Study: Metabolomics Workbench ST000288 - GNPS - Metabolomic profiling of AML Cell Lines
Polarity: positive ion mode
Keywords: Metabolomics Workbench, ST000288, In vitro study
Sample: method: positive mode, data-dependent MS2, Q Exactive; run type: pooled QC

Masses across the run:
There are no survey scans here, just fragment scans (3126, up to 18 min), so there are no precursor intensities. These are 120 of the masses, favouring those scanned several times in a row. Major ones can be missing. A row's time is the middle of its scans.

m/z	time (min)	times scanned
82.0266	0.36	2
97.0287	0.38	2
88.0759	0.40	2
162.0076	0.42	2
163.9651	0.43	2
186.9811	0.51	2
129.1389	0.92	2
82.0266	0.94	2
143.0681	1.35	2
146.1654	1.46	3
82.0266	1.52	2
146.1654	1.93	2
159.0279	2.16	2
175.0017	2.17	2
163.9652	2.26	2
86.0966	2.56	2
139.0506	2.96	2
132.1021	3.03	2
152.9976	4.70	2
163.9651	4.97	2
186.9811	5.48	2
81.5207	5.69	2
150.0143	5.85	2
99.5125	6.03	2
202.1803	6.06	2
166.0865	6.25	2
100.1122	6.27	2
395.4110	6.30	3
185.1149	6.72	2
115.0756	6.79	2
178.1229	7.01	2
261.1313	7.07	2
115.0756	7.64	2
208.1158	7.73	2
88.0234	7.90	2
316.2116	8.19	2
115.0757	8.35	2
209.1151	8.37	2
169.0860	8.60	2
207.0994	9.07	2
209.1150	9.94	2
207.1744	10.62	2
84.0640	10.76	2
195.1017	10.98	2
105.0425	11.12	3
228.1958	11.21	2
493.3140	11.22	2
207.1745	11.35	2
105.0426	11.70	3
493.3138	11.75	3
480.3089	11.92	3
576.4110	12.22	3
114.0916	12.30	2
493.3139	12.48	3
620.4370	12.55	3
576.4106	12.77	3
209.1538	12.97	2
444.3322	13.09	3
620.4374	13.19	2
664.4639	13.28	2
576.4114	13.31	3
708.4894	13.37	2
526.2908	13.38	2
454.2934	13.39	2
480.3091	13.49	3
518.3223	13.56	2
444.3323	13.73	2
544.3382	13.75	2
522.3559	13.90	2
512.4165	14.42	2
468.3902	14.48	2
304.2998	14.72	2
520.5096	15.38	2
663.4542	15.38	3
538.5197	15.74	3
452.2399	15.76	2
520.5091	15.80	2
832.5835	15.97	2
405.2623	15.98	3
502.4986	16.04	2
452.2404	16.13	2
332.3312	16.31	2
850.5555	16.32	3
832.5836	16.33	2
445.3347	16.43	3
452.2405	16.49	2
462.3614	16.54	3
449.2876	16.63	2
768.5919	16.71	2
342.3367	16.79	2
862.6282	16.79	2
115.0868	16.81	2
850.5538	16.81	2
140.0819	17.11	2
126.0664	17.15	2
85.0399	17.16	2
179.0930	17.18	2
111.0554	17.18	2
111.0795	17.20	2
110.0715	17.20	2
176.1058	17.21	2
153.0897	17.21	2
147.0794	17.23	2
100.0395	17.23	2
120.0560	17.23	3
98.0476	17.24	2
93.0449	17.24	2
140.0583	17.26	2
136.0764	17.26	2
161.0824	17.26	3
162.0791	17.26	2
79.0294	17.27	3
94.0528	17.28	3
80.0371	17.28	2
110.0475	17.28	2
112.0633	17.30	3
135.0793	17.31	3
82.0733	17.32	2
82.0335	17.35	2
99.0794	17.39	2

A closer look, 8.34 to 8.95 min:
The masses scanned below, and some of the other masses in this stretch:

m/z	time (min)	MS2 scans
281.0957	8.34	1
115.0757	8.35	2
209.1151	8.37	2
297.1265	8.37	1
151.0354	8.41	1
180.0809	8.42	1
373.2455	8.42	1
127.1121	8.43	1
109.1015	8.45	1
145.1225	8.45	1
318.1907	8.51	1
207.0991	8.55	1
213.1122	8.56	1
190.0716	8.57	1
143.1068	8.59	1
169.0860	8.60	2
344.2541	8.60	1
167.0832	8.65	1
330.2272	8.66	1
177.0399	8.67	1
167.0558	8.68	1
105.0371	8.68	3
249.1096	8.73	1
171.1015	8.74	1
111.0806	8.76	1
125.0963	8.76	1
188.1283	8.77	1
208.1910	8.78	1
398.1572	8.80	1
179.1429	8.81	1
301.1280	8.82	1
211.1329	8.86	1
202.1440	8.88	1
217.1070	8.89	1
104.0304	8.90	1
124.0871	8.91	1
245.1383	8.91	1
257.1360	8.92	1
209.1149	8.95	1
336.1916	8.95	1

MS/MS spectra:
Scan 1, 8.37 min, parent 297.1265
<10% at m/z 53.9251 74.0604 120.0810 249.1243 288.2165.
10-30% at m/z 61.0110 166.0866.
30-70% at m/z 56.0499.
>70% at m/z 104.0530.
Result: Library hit: H-Met-Phe-OH; C14H20N2O3S; [M+H]+; CSCCC(N)C(=O)NC(Cc1ccccc1)C(=O)O.
Assigned peaks:
- 56.0499 C3H6N+
- 61.0110 C2H5S+
- 74.0604 C3H8NO+
- 104.0530 C4H10NS+ (piece *C(N)CCSC)
- 120.0810 C8H10N+ phenylalanine immonium
- 166.0866 C9H12NO2+ (piece *NC(Cc1ccccc1)C(=O)O)
- 249.1243 C13H17N2O3+ loss of CH4S

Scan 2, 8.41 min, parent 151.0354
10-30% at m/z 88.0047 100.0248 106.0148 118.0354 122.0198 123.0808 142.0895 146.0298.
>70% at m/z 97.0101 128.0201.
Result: Precursor loses CH3NO to 106.0148.

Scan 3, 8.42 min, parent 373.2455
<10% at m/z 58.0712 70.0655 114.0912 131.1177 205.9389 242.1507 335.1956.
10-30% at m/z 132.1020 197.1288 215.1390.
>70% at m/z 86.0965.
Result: C17H33N4O5+; most likely C17H32N4O5 as [M+H]+. No structure assigned.
Assigned peaks:
- 70.0655 C4H8N+
- 86.0965 C5H12N+
- 114.0912 C6H12NO+
- 131.1177 C6H15N2O+
- 132.1020 C6H14NO2+
- 197.1288 C10H17N2O2+ loss of C7H16N2O3
- 215.1390 C10H19N2O3+ loss of C7H14N2O2
- 242.1507 C11H20N3O3+ loss of C6H13NO2

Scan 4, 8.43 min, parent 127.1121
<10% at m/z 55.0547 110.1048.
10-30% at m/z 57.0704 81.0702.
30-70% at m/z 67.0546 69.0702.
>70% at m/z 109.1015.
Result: C8H15O+; most likely C8H14O as [M+H]+. No structure assigned. Likely class: Organooxygen compounds.
Chance of each structure for C8H14O [M+H]+:
- sulcatone, CC(=O)CCC=C(C)C, p=0.44
- 5-Octen-2-one, CCC=CCCC(C)=O, p=0.05
- 3,5-dimethylcyclohexanone, CC1CC(=O)CC(C)C1, p=0.04
- 5-Methyl-5-hepten-2-one, CC=C(C)CCC(C)=O, p=0.03
- something else, p=0.44
Assigned peaks:
- 57.0704 C4H9+ loss of C4H6O
- 67.0546 C5H7+ loss of C3H8O
- 69.0702 C5H9+ loss of C3H6O
- 81.0702 C6H9+ loss of C2H6O
- 109.1015 C8H13+ loss of H2O

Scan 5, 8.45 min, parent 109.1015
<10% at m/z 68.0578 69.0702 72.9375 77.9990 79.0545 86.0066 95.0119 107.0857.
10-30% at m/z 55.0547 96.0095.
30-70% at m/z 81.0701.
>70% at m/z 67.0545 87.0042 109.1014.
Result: Elutes with scan 4, and together they fit one molecule, C8H14O, as [M+H]+ there and [M+H-H2O]+ here. So this ion is probably C8H13+.
Assigned peaks:
- 55.0547 C4H7+ loss of C4H6
- 67.0545 C5H7+ loss of C3H6
- 81.0701 C6H9+ loss of C2H4
- 109.1014 precursor

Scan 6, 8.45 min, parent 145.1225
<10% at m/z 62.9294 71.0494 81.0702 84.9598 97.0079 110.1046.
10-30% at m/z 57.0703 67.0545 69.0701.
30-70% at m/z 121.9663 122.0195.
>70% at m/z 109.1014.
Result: C8H17O2+; most likely C8H16O2 as [M+H]+. No structure assigned.
Assigned peaks:
- 57.0703 C4H9+ loss of C4H8O2
- 67.0545 C5H7+
- 69.0701 C5H9+ loss of C3H8O2
- 81.0702 C6H9+
- 109.1014 C8H13+ loss of 2 H2O

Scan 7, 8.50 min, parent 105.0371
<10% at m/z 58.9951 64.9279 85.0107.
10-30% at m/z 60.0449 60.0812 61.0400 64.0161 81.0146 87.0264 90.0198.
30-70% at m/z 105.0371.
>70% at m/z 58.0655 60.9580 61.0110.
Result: C4H9OS+; most likely C4H8OS as [M+H]+. No structure assigned.

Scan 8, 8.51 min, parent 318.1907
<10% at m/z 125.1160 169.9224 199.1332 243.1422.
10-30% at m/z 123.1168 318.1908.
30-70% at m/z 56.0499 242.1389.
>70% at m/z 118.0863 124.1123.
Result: Ion formula probably C15H28NO6+.
Assigned peaks:
- 56.0499 C3H6N+
- 118.0863 C5H12NO2+
- 123.1168 C9H15+ loss of C6H13NO6
- 124.1123 C8H14N+ loss of C7H14O6
- 199.1332 C11H19O3+ loss of C4H9NO3
- 242.1389 C12H20NO4+ loss of C3H8O2
- 318.1908 precursor

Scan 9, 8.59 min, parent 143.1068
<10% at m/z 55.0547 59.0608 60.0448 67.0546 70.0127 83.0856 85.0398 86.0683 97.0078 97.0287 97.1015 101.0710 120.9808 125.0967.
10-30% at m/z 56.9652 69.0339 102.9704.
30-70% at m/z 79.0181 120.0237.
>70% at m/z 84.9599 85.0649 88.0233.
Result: Composition C8H15O2+; not identified further. Some main peaks are unassigned, so the spectrum may be mixed.

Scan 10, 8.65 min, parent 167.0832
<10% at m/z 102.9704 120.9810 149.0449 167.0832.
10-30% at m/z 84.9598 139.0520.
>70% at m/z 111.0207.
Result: C6H16O3P+; most likely C6H15O3P as [M+H]+. No structure assigned.
Chance of each structure for C6H15O3P [M+H]+:
- 1-[ethoxy(ethyl)phosphoryl]oxyethane, CCOP(=O)(CC)OCC, p=0.43
- Triethylphosphite, CCOP(OCC)OCC, p=0.10
- 2-diethoxyphosphanylethanol, CCOP(CCO)OCC, p=0.03
- something else, p=0.44
Assigned peaks:
- 111.0207 C2H8O3P+ loss of C4H8
- 139.0520 C4H12O3P+ loss of C2H4
- 167.0832 precursor

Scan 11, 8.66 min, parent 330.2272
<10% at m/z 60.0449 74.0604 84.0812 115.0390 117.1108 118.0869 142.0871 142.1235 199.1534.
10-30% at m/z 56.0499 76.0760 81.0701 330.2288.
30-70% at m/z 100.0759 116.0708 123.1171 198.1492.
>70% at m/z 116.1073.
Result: C17H32NO5+; most likely C17H31NO5 as [M+H]+. No structure assigned.
Assigned peaks:
- 56.0499 C3H6N+
- 60.0449 C2H6NO+
- 74.0604 C3H8NO+
- 76.0760 C3H10NO+
- 81.0701 C6H9+
- 84.0812 C5H10N+
- 100.0759 C5H10NO+
- 115.0390 C5H7O3+
- 116.0708 C5H10NO2+
- 116.1073 C6H14NO+
- 123.1171 C9H15+
- 142.0871 C7H12NO2+ loss of C10H20O3
- 142.1235 C8H16NO+ loss of C9H16O4
- 198.1492 C11H20NO2+ loss of C6H12O3
- 330.2288 precursor

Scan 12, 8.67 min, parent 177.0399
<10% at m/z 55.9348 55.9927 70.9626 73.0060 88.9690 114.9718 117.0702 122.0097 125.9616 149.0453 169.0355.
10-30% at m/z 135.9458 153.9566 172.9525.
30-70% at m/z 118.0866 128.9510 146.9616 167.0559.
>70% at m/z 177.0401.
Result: Precursor loses CO to 149.0453.

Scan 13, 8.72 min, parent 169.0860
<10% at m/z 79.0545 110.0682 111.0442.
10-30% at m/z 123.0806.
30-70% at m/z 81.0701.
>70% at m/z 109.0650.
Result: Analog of 4-hydroxy-3-methylbenzoic acid (Cc1cc(C(=O)O)ccc1O); mass difference +16.0313, +CH4. So [M+H]+ of C9H12O3. The scaffold is a hypothesis.
Assigned peaks:
- 79.0545 C6H7+ loss of C3H6O3
- 81.0701 C6H9+ loss of C3H4O3
- 109.0650 C7H9O+ loss of C2H4O2
- 111.0442 C6H7O2+ loss of C3H6O
- 123.0806 C8H11O+ loss of CH2O2

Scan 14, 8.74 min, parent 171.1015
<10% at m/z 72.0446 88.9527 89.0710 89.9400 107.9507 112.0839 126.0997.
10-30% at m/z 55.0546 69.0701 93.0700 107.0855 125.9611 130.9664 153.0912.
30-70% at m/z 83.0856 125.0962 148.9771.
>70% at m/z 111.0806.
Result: C9H15O3+; most likely C9H14O3 as [M+H]+. No structure assigned.
Assigned peaks:
- 55.0546 C4H7+ loss of C5H8O3
- 69.0701 C5H9+ loss of C4H6O3
- 83.0856 C6H11+ loss of C3H4O3
- 93.0700 C7H9+ loss of C2H6O3
- 107.0855 C8H11+ loss of CH2O2 + H2O
- 111.0806 C7H11O+ loss of C2H4O2
- 125.0962 C8H13O+ loss of CH2O2
- 153.0912 C9H13O2+ loss of H2O

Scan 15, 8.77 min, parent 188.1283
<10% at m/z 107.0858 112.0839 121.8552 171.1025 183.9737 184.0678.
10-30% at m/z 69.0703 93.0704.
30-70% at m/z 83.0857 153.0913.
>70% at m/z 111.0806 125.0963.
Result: Appears at about the same time as scan 14, and together they fit one molecule, C9H14O3, as [M+H]+ there and [M+NH4]+ here. The ion is then C9H18NO3+.
Assigned peaks:
- 69.0703 C5H9+ loss of C4H9NO3
- 83.0857 C6H11+ loss of C3H7NO3
- 93.0704 C7H9+
- 107.0858 C8H11+
- 111.0806 C7H11O+ loss of C2H7NO2
- 125.0963 C8H13O+ loss of CH5NO2
- 153.0913 C9H13O2+ loss of H2O + NH3
- 171.1025 C9H15O3+ loss of NH3

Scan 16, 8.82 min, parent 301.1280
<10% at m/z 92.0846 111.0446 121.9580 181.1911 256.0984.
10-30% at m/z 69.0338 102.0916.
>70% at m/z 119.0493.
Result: Ion formula probably C14H21O7+.
Assigned peaks:
- 69.0338 C4H5O+
- 111.0446 C6H7O2+ loss of C8H14O5
- 119.0493 C8H7O+ loss of C6H14O6

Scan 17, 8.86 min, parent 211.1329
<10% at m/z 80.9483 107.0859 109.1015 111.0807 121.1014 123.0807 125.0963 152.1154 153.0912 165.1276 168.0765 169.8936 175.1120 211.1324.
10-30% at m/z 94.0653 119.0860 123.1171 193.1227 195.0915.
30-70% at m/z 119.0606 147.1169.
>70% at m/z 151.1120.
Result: C12H19O3+; most likely C12H18O3 as [M+H]+. No structure assigned.
Chance of each structure for C12H18O3 [M+H]+:
- Jasmonic acid, CCC=CCC1C(=O)CCC1CC(=O)O, p=0.23
- 9-ethyl-6,12-dioxatricyclo[7.2.1.01,7]dodecan-5-one, CCC12CCC3(CCCC(=O)OC3C1)O2, p=0.09
- 4a,7,7-trimethyl-4,6,8,8a-tetrahydro-3H-chromene-2,5-dione, CC1(C)CC(=O)C2(C)CCC(=O)OC2C1, p=0.04
- 2,5'-dimethyl-5'-vinylhexahydro-2,2'-bifuran-5(2h)-one, C=CC1(C)CCC(C2(C)CCC(=O)O2)O1, p=0.03
- something else, p=0.61
Assigned peaks:
- 119.0860 C9H11+ loss of C3H8O3
- 123.0807 C8H11O+ loss of C4H8O2
- 123.1171 C9H15+ loss of C3H4O3
- 125.0963 C8H13O+ loss of C4H6O2
- 147.1169 C11H15+ loss of CH2O2 + H2O
- 151.1120 C10H15O+ loss of C2H4O2
- 165.1276 C11H17O+ loss of CH2O2
- 175.1120 C12H15O+ loss of 2 H2O
- 193.1227 C12H17O2+ loss of H2O
- 211.1324 precursor

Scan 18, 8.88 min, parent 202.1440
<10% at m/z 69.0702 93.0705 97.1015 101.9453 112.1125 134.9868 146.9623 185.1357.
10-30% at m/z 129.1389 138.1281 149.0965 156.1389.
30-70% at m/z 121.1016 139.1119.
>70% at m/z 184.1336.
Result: Tentatively 10-amino-10-oxodecanoic acid, NC(=O)CCCCCCCCC(=O)O (C10H19NO3, [M+H]+). Likely class: Fatty Acyls.
Chance of each structure for C10H19NO3 [M+H]+:
- 10-amino-10-oxodecanoic acid, NC(=O)CCCCCCCCC(=O)O, p=0.58
- 8-amino-3,6-dimethyl-8-oxooctanoic acid, CC(CCC(C)CC(=O)O)CC(N)=O, p=0.08
- something else, p=0.34
Assigned peaks:
- 69.0702 C5H9+ loss of C5H11NO3
- 93.0705 C7H9+
- 97.1015 C7H13+ loss of C3H7NO3
- 112.1125 C7H14N+ loss of C3H6O3
- 121.1016 C9H13+
- 138.1281 C9H16N+ loss of CH2O2 + H2O
- 139.1119 C9H15O+ loss of CH5NO2
- 149.0965 C10H13O+ loss of 2 H2O + NH3
- 156.1389 C9H18NO+ loss of CH2O2
- 184.1336 C10H18NO2+ loss of H2O

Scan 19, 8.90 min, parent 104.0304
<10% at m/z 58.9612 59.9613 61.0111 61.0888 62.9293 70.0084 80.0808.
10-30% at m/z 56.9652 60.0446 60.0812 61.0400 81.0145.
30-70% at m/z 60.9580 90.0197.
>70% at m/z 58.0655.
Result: No confident match or formula.

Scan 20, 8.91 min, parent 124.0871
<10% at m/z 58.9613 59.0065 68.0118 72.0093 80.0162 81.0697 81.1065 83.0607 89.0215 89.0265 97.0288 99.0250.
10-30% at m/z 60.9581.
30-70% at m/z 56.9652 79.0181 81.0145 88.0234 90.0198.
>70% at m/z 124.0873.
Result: Ion formula probably C6H10N3+. This ion alone may not settle the call. Some main peaks are unassigned, so the spectrum may be mixed.

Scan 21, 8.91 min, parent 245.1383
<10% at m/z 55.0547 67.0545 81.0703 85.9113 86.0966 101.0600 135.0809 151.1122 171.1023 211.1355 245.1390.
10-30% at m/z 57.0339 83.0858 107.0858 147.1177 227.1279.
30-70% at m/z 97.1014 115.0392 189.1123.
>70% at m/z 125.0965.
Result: Composition C12H21O5+; not identified further.
Assigned peaks:
- 55.0547 C4H7+ loss of C8H14O5
- 57.0339 C3H5O+ loss of C9H16O4
- 67.0545 C5H7+ loss of C7H14O5
- 81.0703 C6H9+ loss of C6H12O5
- 83.0858 C6H11+ loss of C6H10O5
- 97.1014 C7H13+ loss of C5H8O5
- 101.0600 C5H9O2+ loss of C7H12O3
- 107.0858 C8H11+ loss of C4H10O5
- 115.0392 C5H7O3+ loss of C7H14O2
- 125.0965 C8H13O+ loss of C4H8O4
- 135.0809 C9H11O+
- 147.1177 C11H15+
- 151.1122 C10H15O+ loss of C2H6O4
- 171.1023 C9H15O3+ loss of C3H6O2
- 189.1123 C9H17O4+ loss of C3H4O
- 227.1279 C12H19O4+ loss of H2O
- 245.1390 precursor

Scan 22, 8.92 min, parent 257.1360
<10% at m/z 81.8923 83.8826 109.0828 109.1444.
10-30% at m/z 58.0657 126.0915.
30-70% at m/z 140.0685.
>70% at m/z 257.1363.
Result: Unassigned.

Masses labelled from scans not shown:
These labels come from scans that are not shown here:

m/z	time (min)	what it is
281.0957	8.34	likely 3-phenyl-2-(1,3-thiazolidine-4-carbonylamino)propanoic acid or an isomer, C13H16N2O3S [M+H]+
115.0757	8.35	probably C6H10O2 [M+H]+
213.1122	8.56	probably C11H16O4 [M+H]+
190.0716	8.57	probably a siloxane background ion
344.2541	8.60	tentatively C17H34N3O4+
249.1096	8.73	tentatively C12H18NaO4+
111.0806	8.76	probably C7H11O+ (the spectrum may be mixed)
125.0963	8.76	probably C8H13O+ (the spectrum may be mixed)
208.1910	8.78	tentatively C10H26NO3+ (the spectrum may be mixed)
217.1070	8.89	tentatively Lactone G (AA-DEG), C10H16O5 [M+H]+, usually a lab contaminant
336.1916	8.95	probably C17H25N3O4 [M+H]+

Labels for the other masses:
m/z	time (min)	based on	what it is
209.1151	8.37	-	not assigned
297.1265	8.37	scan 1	putatively H-Met-Phe-OH, C14H20N2O3S [M+H]+
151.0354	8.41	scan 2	not assigned
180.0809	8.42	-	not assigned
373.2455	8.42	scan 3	probably C17H32N4O5 [M+H]+
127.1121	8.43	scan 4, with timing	probably [M+H-H2O]+ of the molecule that gives 145.1225 (C8H16O2)
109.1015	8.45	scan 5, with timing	probably [M+H-2H2O]+ of the molecule that gives 145.1225 (C8H16O2)
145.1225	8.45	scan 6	probably C8H16O2 [M+H]+
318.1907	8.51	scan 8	tentatively C15H28NO6+
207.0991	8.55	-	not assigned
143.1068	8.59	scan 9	probably C8H15O2+ (the spectrum may be mixed)
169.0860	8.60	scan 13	probably C9H12O3 [M+H]+
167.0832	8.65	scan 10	probably C6H15O3P [M+H]+
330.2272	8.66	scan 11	probably C17H31NO5 [M+H]+
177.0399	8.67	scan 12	not assigned
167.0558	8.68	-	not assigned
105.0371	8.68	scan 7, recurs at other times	probably C4H8OS [M+H]+ (perhaps background, or a peak's tail)
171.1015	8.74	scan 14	probably C9H14O3 [M+H]+
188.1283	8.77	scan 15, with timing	probably [M+NH4]+ of the molecule that gives 171.1015 (C9H14O3)
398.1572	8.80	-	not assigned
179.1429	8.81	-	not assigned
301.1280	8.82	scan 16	tentatively C14H21O7+
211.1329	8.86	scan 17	probably C12H18O3 [M+H]+
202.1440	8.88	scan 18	tentatively 10-amino-10-oxodecanoic acid, C10H19NO3 [M+H]+
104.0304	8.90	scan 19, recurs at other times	not assigned (perhaps background, or a peak's tail)
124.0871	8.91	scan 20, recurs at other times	tentatively C6H10N3+ (the spectrum may be mixed) (perhaps background, or a peak's tail)
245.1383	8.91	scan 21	C12H21O5+
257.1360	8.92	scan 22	not assigned
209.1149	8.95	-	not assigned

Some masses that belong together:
- At 8.45 min, 3 masses probably come from one molecule, C8H16O2: 145.1225 [M+H]+, 127.1121 [M+H-H2O]+ and 109.1015 [M+H-2H2O]+.
- At 8.74 min, 2 masses probably come from one molecule, C9H14O3: 171.1015 [M+H]+ and 188.1283 [M+NH4]+.